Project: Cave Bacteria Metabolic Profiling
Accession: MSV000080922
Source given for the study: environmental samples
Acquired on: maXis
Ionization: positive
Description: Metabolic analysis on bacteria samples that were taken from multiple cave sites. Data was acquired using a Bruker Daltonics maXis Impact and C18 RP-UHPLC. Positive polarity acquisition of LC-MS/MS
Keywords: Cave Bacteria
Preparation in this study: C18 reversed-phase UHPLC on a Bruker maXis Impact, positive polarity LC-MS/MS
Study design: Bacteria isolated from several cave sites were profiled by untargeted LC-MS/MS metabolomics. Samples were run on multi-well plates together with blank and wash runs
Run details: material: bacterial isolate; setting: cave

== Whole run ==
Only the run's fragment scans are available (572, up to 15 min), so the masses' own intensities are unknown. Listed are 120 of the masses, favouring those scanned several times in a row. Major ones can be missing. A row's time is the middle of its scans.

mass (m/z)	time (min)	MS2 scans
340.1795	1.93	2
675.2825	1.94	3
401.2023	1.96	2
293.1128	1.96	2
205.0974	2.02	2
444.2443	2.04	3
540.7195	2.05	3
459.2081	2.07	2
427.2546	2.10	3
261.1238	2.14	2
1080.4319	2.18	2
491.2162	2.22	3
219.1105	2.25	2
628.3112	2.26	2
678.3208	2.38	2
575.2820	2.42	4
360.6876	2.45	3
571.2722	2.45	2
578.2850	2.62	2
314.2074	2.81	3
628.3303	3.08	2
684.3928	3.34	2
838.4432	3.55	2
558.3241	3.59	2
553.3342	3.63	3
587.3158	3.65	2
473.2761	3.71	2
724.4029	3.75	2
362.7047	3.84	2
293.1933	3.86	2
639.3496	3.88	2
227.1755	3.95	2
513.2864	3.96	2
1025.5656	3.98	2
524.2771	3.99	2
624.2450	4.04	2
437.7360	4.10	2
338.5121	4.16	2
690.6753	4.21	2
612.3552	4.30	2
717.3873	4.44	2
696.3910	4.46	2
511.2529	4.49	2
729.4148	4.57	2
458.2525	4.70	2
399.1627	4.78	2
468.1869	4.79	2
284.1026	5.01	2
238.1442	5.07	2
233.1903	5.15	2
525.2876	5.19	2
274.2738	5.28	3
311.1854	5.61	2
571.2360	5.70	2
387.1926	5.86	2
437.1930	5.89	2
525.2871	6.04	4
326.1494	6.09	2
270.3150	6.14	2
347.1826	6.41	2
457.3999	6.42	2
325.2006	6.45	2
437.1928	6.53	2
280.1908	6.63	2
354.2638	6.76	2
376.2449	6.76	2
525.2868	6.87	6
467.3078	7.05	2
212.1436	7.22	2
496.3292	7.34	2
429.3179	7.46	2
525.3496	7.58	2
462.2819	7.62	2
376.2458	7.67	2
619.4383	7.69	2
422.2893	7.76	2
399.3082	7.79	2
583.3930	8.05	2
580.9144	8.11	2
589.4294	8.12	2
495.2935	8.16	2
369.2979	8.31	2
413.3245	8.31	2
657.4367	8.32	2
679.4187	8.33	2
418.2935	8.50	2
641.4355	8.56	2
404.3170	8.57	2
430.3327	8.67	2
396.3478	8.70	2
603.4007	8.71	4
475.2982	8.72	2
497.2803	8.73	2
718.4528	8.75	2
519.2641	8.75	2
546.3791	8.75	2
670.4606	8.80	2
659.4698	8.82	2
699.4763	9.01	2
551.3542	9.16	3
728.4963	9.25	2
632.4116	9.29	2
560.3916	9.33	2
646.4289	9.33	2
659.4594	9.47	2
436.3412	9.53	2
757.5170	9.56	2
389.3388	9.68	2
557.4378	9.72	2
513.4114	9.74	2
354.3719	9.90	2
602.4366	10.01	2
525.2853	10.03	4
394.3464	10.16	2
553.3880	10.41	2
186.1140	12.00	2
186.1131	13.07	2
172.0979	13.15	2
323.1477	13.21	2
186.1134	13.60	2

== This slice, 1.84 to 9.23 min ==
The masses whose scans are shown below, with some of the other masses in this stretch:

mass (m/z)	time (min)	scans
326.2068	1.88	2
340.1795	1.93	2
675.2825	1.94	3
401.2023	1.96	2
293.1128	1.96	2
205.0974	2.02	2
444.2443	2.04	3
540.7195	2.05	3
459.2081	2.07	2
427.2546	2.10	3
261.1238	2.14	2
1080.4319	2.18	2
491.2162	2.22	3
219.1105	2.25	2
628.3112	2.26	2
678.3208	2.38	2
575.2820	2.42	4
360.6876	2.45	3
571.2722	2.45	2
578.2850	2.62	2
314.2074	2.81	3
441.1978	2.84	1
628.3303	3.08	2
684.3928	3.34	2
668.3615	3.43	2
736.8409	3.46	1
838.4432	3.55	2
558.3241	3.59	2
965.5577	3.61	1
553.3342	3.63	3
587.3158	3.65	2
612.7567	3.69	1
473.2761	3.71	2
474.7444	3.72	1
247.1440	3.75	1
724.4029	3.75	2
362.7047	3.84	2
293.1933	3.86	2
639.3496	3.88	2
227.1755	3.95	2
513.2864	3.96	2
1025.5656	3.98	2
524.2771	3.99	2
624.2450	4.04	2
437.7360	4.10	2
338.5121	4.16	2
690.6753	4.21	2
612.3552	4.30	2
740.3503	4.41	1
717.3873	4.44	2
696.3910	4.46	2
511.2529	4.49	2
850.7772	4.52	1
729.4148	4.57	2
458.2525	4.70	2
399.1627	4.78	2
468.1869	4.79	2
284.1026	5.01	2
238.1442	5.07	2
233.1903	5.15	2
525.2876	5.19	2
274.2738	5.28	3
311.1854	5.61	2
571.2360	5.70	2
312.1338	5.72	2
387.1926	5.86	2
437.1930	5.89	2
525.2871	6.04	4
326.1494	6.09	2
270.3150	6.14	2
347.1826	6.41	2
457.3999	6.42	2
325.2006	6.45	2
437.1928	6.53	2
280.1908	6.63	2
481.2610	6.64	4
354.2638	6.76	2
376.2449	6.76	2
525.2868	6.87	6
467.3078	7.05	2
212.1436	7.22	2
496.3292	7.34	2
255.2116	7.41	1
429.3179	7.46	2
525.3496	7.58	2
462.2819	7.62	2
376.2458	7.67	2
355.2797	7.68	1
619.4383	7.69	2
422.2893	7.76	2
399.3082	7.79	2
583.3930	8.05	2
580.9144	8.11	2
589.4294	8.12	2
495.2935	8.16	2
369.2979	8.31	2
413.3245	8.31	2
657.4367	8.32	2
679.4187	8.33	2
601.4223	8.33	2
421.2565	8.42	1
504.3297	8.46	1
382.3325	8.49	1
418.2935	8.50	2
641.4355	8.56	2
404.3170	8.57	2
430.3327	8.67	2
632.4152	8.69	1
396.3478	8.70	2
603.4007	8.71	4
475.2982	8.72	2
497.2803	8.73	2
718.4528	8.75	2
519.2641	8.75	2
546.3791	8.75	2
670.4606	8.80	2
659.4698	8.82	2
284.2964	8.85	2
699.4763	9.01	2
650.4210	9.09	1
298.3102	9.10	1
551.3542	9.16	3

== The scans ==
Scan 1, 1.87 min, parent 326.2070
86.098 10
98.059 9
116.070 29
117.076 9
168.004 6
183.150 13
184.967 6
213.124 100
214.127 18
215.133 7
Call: Likely formula C16H27N3O4 ([M+H]+, ion C16H28N3O4+). Confidence 0.86.
Peak assignments: 213.124: C10H17N2O3+; 183.150: C10H19N2O+; 116.070: C5H10NO2+; 98.059: C5H8NO+; 86.098: C5H12N+
Ranked candidates for C16H27N3O4 [M+H]+: Ile-Pro-Pro, CCC(C)C(N)C(=O)N1CCCC1C(=O)N1CCCC1C(=O)O, p=0.32; Leu-Pro-Pro, CC(C)CC(N)C(=O)N1CCCC1C(=O)N1CCCC1C(=O)O, p=0.30; something else, p=0.38

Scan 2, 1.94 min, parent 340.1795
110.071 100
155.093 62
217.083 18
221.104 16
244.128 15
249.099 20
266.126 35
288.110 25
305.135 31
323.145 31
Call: Reads as metal adduct ion. Confidence 0.62.

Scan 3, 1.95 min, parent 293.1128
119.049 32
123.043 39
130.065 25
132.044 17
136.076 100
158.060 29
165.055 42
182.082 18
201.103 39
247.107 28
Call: Tentative composition C14H17N2O5+. Confidence 0.62. Class: Carboxylic acids and derivatives.
Peak assignments: 247.107: C13H15N2O3+ (loss of CH2O2); 201.103: C12H13N2O+ (loss of C2H4O4); 182.082: C9H12NO3+; 165.055: C9H9O3+; 158.060: C10H8NO+; 136.076: C8H10NO+; 132.044: C8H6NO+; 130.065: C9H8N+; 123.043: C7H7O2+; 119.049: C8H7O+

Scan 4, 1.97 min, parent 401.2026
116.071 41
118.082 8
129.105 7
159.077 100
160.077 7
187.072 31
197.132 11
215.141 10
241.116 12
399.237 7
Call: Likely formula C17H28N4O7 ([M+H]+, ion C17H29N4O7+). A better scan would help confirm this. Confidence 0.92.
Peak assignments: 197.132: C15H17+; 187.072: C7H11N2O4+; 160.077: C10H10NO+; 159.077: C6H11N2O3+; 116.071: C5H10NO2+

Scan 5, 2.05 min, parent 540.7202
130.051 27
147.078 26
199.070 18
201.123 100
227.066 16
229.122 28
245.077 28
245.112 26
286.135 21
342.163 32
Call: Not annotated.

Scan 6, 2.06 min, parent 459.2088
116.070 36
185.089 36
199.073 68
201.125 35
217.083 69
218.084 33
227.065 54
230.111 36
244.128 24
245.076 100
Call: Likely formula C19H30N4O9 ([M+H]+, ion C19H31N4O9+). A better scan would help confirm this. Confidence 0.92.
Peak assignments: 245.076: C9H13N2O6+; 244.128: C10H18N3O4+; 230.111: C9H16N3O4+; 227.065: C9H11N2O5+; 217.083: C8H13N2O5+; 201.125: C9H17N2O3+; 116.070: C5H10NO2+
Ranked candidates for C19H30N4O9 [M+H]+: CC(C)C(NC(=O)C(CC(=O)O)NC(=O)C(N)CCC(=O)O)C(=O)N1CCCC1C(=O)O (in silico), p=0.09; CC(C)C(NC(=O)C(CCC(=O)O)NC(=O)C(N)CC(=O)O)C(=O)N1CCCC1C(=O)O (in silico), p=0.04; something else, p=0.87

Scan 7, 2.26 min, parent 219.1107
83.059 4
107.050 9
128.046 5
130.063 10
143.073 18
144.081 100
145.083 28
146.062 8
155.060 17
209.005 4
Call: Tentative composition C12H15N2O2+. A better scan would help confirm this. Confidence 0.78.
Peak assignments: 155.060: C10H7N2+; 144.081: C10H10N+ (loss of C2H5NO2); 107.050: C7H7O+; 83.059: C4H7N2+

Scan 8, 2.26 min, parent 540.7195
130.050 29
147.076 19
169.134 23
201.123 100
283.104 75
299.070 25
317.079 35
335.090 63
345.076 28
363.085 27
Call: No confident match or formula.

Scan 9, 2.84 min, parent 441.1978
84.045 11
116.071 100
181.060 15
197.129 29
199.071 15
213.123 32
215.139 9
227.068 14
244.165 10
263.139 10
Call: Small ions: 116.071 C5H10NO2+, 84.045 C4H6NO+.

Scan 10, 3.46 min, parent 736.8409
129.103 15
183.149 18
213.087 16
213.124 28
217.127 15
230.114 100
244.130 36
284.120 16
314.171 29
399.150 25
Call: Not annotated.

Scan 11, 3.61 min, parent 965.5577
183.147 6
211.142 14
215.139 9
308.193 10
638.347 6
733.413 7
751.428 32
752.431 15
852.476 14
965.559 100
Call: Likely formula C45H76N10O13 ([M+H]+, ion C45H77N10O13+). Confidence 0.83. Class: Polypeptides.
Ranked candidates for C45H76N10O13 [M+H]+: CCC(C)C(N)C(=O)N1CCCC1C(=O)N1CCCC1C(=O)NC(CC(C)C)C(=O)NC(C(=O)NC(CCC(N)=O)C(=O)NC(C(=O)N1CCCC1C(=O)NC(C(=O)O)C(C)C)C(C)O)C(C)O, p=0.51; something else, p=0.49

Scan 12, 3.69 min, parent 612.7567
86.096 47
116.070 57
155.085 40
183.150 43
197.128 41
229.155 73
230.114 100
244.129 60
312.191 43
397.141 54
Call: Small ions: 116.070 C5H10NO2+, 86.096 C5H12N+. Often a marker: 86.096 (leucine or isoleucine immonium); isomers are possible.

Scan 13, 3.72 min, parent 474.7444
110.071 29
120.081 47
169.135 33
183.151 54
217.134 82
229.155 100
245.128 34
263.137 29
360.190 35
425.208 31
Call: Unassigned.

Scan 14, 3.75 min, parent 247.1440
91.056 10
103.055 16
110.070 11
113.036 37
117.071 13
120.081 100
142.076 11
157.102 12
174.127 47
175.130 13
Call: Tentative composition C14H19N2O2+. Confidence 0.60.
Peak assignments: 174.127: C12H16N+ (loss of C2H3NO2); 157.102: C12H13+ (loss of C2H6N2O2); 120.081: C8H10N+; 117.071: C9H9+; 113.036: C4H5N2O2+; 103.055: C8H7+

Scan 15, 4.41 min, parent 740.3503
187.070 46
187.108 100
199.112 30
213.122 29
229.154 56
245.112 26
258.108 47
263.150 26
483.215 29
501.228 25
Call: Unassigned.

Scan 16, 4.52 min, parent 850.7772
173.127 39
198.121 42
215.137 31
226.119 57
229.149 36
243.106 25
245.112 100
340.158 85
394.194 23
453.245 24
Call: No annotation.

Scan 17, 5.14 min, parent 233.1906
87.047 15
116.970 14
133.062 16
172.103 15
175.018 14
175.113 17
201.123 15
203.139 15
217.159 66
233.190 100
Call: Tentative composition C16H25O+.

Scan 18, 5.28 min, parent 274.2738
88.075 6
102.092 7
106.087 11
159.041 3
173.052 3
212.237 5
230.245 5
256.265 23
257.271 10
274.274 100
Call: Tentative composition C16H36NO2+.

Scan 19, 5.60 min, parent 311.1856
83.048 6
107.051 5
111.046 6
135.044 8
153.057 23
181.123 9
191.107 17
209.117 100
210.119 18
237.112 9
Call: Likely formula C17H26O5 ([M+H]+, ion C17H27O5+). Confidence 0.86.
Peak assignments: 237.112: C13H17O4+ (loss of C4H10O); 209.117: C12H17O3+; 191.107: C12H15O2+; 181.123: C11H17O2+; 135.044: C8H7O2+; 111.046: C6H7O2+; 83.048: C5H7O+

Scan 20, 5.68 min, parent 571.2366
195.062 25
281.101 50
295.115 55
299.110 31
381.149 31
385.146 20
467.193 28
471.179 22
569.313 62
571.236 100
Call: Tentative composition C25H40NaO13+. Confidence 0.60.
Peak assignments: 571.236: C25H40NaO13+ precursor; 471.179: C20H32NaO11+; 381.149: C17H26NaO8+; 195.062: C8H12NaO4+
Ranked candidates for C25H40O13 [M+Na]+: CCC(O)C(=O)OC(CC)C(=O)OC(CC)C(=O)OC(CC)C(=O)OC(CC)C(=O)OC(CC)C(=O)OC, p=0.29; something else, p=0.71

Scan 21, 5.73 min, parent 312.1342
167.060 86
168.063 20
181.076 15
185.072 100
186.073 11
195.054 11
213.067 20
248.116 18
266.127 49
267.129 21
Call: Tentatively CC(C)C(NC(=O)c1cc2c(cn1)[nH]c1ccccc12)C(=O)O (C17H17N3O3, [M+H]+). Confidence 0.54.
Peak assignments: 266.127: C16H16N3O+ (loss of CH2O2); 213.067: C12H9N2O2+ (loss of C5H9NO); 195.054: C12H7N2O+; 185.072: C11H9N2O+; 181.076: C12H9N2+; 167.060: C11H7N2+
Ranked candidates for C17H17N3O3 [M+H]+: CC(C)C(NC(=O)c1cc2c(cn1)[nH]c1ccccc12)C(=O)O, p=0.54; CC(C)C(NC(=O)c1nccc2c1[nH]c1ccccc12)C(=O)O (in silico), p=0.05; something else, p=0.41

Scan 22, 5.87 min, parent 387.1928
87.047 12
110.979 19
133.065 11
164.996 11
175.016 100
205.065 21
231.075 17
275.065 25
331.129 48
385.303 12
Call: Likely formula C21H26N2O5 ([M+H]+, ion C21H27N2O5+). A better scan would help confirm this. Confidence 0.74.
Peak assignments: 331.129: C17H19N2O5+ (loss of C4H8); 275.065: C13H11N2O5+; 231.075: C12H11N2O3+; 205.065: C15H9O+; 133.065: C9H9O+

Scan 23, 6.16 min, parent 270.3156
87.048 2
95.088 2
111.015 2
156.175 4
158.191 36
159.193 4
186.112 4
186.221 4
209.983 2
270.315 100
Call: Tentative composition C18H40N+. Confidence 0.84. Class: Organonitrogen compounds.
Peak assignments: 270.315: C18H40N+ precursor; 186.221: C12H28N+ (loss of C6H12); 158.191: C10H24N+; 156.175: C10H22N+

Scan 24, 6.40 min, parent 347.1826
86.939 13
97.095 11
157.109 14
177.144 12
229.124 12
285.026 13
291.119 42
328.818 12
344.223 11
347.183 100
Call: Neutral losses: C4H8 to 291.119.

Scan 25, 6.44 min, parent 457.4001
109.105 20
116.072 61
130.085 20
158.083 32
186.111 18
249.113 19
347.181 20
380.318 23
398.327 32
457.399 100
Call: Neutral losses: C3H9N to 398.327. Small ions: 116.072 C5H10NO2+. Formula candidates: C26H53N2O4+, score 0.23.

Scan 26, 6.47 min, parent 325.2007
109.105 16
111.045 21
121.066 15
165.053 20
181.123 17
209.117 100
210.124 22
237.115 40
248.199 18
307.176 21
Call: Formula candidates: C18H29O5+, score 0.54. Top candidate: [M+H]+ of C18H28O5. Assuming C18H29O5+: fragment formulas: 237.115 C13H17O4+, 209.117 C12H17O3+, 181.123 C11H17O2+, 165.053 C9H9O3+, 121.066 C8H9O+, 111.045 C6H7O2+.

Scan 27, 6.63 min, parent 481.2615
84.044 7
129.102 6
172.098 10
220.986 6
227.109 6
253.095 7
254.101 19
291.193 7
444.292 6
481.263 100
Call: Unassigned.

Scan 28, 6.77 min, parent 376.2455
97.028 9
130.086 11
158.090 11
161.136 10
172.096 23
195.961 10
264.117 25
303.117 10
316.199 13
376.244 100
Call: The ion is C20H35NNaO4+. This ion alone may not settle the call.

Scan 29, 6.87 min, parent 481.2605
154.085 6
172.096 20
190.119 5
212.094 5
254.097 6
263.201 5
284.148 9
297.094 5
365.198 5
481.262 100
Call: Unknown.

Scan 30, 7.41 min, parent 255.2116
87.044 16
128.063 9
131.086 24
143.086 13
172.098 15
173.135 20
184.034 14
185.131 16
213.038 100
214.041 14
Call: Tentative composition C19H27+. A better scan would help confirm this. Some main peaks are unassigned, so the spectrum may be mixed.

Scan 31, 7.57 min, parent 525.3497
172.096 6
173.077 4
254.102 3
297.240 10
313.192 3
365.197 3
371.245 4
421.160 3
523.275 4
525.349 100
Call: No annotation.

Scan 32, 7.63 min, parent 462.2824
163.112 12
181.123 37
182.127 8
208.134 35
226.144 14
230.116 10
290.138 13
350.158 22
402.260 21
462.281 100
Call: Neutral losses: C2H4O2 to 402.260.

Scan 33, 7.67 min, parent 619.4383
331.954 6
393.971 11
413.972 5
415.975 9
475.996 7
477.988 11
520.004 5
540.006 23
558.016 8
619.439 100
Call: Tentative composition C31H64NaO10+. This ion alone may not settle the call.

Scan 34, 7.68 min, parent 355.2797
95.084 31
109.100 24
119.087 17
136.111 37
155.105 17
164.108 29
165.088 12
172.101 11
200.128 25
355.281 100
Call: Unknown.

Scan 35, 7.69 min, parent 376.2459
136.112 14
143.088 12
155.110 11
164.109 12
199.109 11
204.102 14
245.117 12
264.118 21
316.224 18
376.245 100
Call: Tentative composition C22H34NO4+. A better scan would help confirm this. Confidence 0.70.
Peak assignments: 376.245: C22H34NO4+ precursor; 316.224: C20H30NO2+ (loss of C2H4O2); 245.117: C15H17O3+; 204.102: C12H14NO2+; 164.109: C10H14NO+; 136.112: C9H14N+

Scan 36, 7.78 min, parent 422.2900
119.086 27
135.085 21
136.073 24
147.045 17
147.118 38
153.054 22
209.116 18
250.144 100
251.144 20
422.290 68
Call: Tentative composition C24H40NO5+. A better scan would help confirm this. Confidence 0.82.
Peak assignments: 422.290: C24H40NO5+ precursor; 250.144: C14H20NO3+; 209.116: C12H17O3+; 153.054: C8H9O3+; 147.118: C11H15+; 147.045: C9H7O2+; 119.086: C9H11+

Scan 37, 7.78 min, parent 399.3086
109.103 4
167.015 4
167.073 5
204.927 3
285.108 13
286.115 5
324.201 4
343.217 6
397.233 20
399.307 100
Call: Small ions: 109.103 C8H13+.

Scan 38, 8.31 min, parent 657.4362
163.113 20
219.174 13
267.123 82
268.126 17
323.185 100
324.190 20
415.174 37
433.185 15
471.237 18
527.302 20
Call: Tentatively CC(C)(C)c1cc(CCC(=O)OCC(CO)(CO)COC(=O)CCc2cc(C(C)(C)C)c(O)c(C(C)(C)C)c2)cc(C(C)(C)C)c1O (C39H60O8, [M+H]+). Confidence 0.65. Class: Benzene and substituted derivatives.
Peak assignments: 527.302: C31H43O7+; 471.237: C27H35O7+; 433.185: C23H29O8+; 415.174: C23H27O7+; 323.185: C18H27O5+; 267.123: C14H19O5+; 219.174: C15H23O+; 163.113: C11H15O+
Ranked candidates for C39H60O8 [M+H]+: CC(C)(C)c1cc(CCC(=O)OCC(CO)(CO)COC(=O)CCc2cc(C(C)(C)C)c(O)c(C(C)(C)C)c2)cc(C(C)(C)C)c1O, p=0.65; CC(C)(C)c1cc(CCC(=O)OCC(C)(COC(=O)CCc2cc(C(C)(C)C)c(O)c(C(C)(C)C)c2)C(O)O)cc(C(C)(C)C)c1O, p=0.07; something else, p=0.28

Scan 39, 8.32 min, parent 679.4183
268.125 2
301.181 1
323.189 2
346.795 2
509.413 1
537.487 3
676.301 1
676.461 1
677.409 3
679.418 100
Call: Appears at about the same time as scan 38, and together they fit one molecule, C39H60O8, as [M+H]+ there and [M+Na]+ here. So this ion is probably C39H60NaO8+.

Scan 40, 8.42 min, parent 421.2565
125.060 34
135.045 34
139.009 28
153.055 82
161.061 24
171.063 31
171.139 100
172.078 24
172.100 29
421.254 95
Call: Tentative composition C24H37O6+. Some main peaks are unassigned, so the spectrum may be mixed.

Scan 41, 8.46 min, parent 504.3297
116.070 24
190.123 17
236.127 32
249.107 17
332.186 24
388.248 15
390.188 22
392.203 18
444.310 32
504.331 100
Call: Likely formula C27H47NO6 ([M+Na]+, ion C27H47NNaO6+). A better scan would help confirm this. Confidence 0.84.
Peak assignments: 504.331: C27H47NNaO6+ precursor; 392.203: C19H31NNaO6+; 390.188: C19H29NNaO6+; 388.248: C21H35NNaO4+; 332.186: C17H27NNaO4+; 116.070: C5H10NO2+

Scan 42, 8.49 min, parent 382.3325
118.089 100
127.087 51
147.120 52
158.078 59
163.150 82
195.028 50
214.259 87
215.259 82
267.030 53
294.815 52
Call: Tentative composition C23H44NO3+. A better scan would help confirm this.

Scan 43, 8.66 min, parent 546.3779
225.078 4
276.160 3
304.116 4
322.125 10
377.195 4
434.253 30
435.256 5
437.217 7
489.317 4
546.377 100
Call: Formula candidates: C32H52NO6+, score 0.36.

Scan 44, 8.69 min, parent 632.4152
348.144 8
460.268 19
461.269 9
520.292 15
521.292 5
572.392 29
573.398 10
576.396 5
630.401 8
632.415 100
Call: Tentative composition C34H59NNaO8+. Confidence 0.75.
Peak assignments: 632.415: C34H59NNaO8+ precursor; 576.396: C33H54NO7+; 572.392: C32H55NNaO6+ (loss of C2H4O2); 520.292: C26H43NNaO8+; 460.268: C24H39NNaO6+; 348.144: C16H23NNaO6+

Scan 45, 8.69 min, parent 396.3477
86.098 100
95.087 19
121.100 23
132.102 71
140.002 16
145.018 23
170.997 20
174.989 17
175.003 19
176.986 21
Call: Probably FA 18:1 amide of leucine, C24H45NO3, as [M+H]+.

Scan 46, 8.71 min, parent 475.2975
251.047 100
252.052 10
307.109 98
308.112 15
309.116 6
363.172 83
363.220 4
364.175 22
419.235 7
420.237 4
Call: Likely formula C28H43O4P ([M+H]+, ion C28H44O4P+). Confidence 0.88. Class: Organic phosphoric acids and derivatives.
Peak assignments: 419.235: C24H36O4P+ (loss of C4H8); 363.172: C20H28O4P+; 307.109: C16H20O4P+

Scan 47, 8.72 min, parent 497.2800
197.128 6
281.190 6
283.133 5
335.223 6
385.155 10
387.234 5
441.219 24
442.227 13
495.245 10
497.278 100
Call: Comes out with scan 46, and the two masses fit one molecule, C28H43O4P, as [M+H]+ there and [M+Na]+ here. That would make the ion C28H43NaO4P+.

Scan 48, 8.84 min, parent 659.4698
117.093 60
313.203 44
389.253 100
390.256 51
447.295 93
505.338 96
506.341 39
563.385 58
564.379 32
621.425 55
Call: Tentative composition C36H68O8P+. This ion alone may not settle the call.

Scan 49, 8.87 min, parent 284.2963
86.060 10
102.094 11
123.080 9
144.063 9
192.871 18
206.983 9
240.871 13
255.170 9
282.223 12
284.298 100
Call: Tentative composition C18H38NO+. A better scan would help confirm this.

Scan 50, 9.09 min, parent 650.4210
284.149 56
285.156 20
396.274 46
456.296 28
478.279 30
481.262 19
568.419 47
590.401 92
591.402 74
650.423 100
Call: Likely formula C34H61NO9 ([M+Na]+, ion C34H61NNaO9+). A better scan would help confirm this. Confidence 0.73.
Peak assignments: 650.423: C34H61NNaO9+ precursor; 590.401: C32H57NNaO7+ (loss of C2H4O2); 478.279: C24H41NNaO7+; 285.156: C11H25O8+

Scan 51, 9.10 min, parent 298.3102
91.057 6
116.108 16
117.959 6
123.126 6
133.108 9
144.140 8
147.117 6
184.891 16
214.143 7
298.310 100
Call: Tentative composition C19H40NO+.

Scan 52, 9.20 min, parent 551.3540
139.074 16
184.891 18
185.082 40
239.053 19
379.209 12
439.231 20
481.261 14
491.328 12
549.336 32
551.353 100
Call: Likely formula C29H52O8 ([M+Na]+, ion C29H52NaO8+). A better scan would help confirm this. Confidence 0.79.
Peak assignments: 551.353: C29H52NaO8+ precursor; 439.231: C21H36NaO8+; 379.209: C19H32NaO6+; 185.082: C9H13O4+

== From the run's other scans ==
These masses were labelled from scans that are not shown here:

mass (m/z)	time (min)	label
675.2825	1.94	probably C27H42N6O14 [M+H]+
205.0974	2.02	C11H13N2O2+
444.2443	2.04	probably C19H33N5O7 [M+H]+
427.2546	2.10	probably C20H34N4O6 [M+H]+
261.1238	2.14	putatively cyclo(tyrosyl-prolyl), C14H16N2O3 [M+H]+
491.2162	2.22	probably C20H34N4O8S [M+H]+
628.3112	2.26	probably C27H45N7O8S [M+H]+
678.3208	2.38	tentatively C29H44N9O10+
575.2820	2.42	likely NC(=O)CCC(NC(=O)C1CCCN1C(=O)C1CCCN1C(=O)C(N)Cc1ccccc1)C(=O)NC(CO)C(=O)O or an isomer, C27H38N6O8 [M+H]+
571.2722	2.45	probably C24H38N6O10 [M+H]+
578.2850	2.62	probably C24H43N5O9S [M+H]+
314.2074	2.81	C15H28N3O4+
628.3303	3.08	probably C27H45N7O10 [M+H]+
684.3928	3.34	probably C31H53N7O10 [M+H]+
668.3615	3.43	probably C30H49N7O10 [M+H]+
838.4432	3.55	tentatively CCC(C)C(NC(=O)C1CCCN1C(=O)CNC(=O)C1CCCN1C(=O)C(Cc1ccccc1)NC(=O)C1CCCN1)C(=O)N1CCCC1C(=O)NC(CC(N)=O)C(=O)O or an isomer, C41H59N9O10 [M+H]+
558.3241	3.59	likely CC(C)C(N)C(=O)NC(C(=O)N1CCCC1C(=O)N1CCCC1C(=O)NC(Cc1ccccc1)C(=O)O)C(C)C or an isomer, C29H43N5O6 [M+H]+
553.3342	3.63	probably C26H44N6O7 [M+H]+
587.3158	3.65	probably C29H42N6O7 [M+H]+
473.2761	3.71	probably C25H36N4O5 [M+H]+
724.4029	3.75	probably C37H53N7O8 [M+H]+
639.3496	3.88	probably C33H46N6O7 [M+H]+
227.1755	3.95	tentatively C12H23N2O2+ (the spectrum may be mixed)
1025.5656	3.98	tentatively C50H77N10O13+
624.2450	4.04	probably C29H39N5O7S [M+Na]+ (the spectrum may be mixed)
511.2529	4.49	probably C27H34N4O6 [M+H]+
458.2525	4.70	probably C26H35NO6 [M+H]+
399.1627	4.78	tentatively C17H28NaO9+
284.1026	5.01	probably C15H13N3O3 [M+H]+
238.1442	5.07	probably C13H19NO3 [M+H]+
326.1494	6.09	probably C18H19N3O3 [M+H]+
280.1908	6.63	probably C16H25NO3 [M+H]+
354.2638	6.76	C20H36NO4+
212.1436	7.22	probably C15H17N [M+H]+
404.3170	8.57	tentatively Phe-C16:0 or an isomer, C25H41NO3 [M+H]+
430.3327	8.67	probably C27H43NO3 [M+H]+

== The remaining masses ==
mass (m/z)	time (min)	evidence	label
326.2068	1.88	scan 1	probably C16H27N3O4 [M+H]+
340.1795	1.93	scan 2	probably a metal adduct ion
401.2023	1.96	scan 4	probably C17H28N4O7 [M+H]+
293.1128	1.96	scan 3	tentatively C14H17N2O5+
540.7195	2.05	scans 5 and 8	unlabelled
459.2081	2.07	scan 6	probably C19H30N4O9 [M+H]+
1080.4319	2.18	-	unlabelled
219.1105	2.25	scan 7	tentatively C12H15N2O2+
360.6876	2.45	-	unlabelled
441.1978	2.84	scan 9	unlabelled
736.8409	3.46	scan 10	unlabelled
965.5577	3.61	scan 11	probably C45H76N10O13 [M+H]+
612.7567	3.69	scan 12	unlabelled
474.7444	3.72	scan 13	unlabelled
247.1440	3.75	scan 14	tentatively C14H19N2O2+
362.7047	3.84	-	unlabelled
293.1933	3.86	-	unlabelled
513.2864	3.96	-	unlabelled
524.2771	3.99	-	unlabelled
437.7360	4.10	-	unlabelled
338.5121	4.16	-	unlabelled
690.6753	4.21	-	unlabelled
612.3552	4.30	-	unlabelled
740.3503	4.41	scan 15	unlabelled
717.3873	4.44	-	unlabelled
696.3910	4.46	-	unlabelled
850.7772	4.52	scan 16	unlabelled
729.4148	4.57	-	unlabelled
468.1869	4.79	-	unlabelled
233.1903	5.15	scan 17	tentatively C16H25O+
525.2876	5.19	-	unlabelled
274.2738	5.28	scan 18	tentatively C16H36NO2+
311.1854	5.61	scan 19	probably C17H26O5 [M+H]+
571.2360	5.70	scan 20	tentatively C25H40NaO13+
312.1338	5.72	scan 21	tentatively CC(C)C(NC(=O)c1cc2c(cn1)[nH]c1ccccc12)C(=O)O, C17H17N3O3 [M+H]+
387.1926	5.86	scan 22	probably C21H26N2O5 [M+H]+
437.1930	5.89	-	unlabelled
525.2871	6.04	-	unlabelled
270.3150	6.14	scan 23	tentatively C18H40N+
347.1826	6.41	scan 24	unlabelled
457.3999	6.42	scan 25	unlabelled
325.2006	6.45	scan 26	unlabelled
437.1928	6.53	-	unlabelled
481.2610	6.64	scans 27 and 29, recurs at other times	unlabelled (perhaps background, or a peak's tail)
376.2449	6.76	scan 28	probably C20H35NNaO4+
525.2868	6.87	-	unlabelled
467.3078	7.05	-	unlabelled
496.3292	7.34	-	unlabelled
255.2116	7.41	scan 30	tentatively C19H27+ (the spectrum may be mixed)
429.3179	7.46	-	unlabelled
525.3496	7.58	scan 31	unlabelled
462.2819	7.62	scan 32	unlabelled
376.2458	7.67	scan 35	tentatively C22H34NO4+
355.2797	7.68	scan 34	unlabelled
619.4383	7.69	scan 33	tentatively C31H64NaO10+
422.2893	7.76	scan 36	tentatively C24H40NO5+
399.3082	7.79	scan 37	unlabelled
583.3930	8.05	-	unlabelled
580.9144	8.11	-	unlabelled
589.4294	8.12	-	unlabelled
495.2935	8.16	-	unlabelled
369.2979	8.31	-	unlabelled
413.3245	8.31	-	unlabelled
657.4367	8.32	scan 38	tentatively CC(C)(C)c1cc(CCC(=O)OCC(CO)(CO)COC(=O)CCc2cc(C(C)(C)C)c(O)c(C(C)(C)C)c2)cc(C(C)(C)C)c1O, C39H60O8 [M+H]+, usually a lab contaminant
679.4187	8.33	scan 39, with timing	probably [M+Na]+ of the molecule that gives 657.4367 (C39H60O8), usually a lab contaminant
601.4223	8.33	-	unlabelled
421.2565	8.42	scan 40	tentatively C24H37O6+ (the spectrum may be mixed)
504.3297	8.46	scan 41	probably C27H47NO6 [M+Na]+
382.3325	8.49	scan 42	tentatively C23H44NO3+
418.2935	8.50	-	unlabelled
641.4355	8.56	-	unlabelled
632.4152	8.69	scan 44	tentatively C34H59NNaO8+
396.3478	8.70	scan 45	likely FA 18:1 amide of leucine, C24H45NO3 [M+H]+
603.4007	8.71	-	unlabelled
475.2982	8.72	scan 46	probably C28H43O4P [M+H]+
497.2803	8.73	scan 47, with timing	probably [M+Na]+ of the molecule that gives 475.2982 (C28H43O4P)
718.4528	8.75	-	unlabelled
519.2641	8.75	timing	probably [M+2Na-H]+ of the molecule that gives 475.2982 (C28H43O4P)
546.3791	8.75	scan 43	unlabelled
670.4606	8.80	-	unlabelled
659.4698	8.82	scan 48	tentatively C36H68O8P+
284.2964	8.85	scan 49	tentatively C18H38NO+
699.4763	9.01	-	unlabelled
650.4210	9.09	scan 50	probably C34H61NO9 [M+Na]+
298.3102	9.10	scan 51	tentatively C19H40NO+
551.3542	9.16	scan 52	probably C29H52O8 [M+Na]+

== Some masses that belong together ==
- At 8.32 min, 2 masses probably come from one molecule, tentatively CC(C)(C)c1cc(CCC(=O)OCC(CO)(CO)COC(=O)CCc2cc(C(C)(C)C)c(O)c(C(C)(C)C)c2)cc(C(C)(C)C)c1O (C39H60O8), usually a lab contaminant: 657.4367 [M+H]+ and 679.4187 [M+Na]+.
- At 8.72 min, 3 masses probably come from one molecule, C28H43O4P: 475.2982 [M+H]+, 497.2803 [M+Na]+ and 519.2641 [M+2Na-H]+.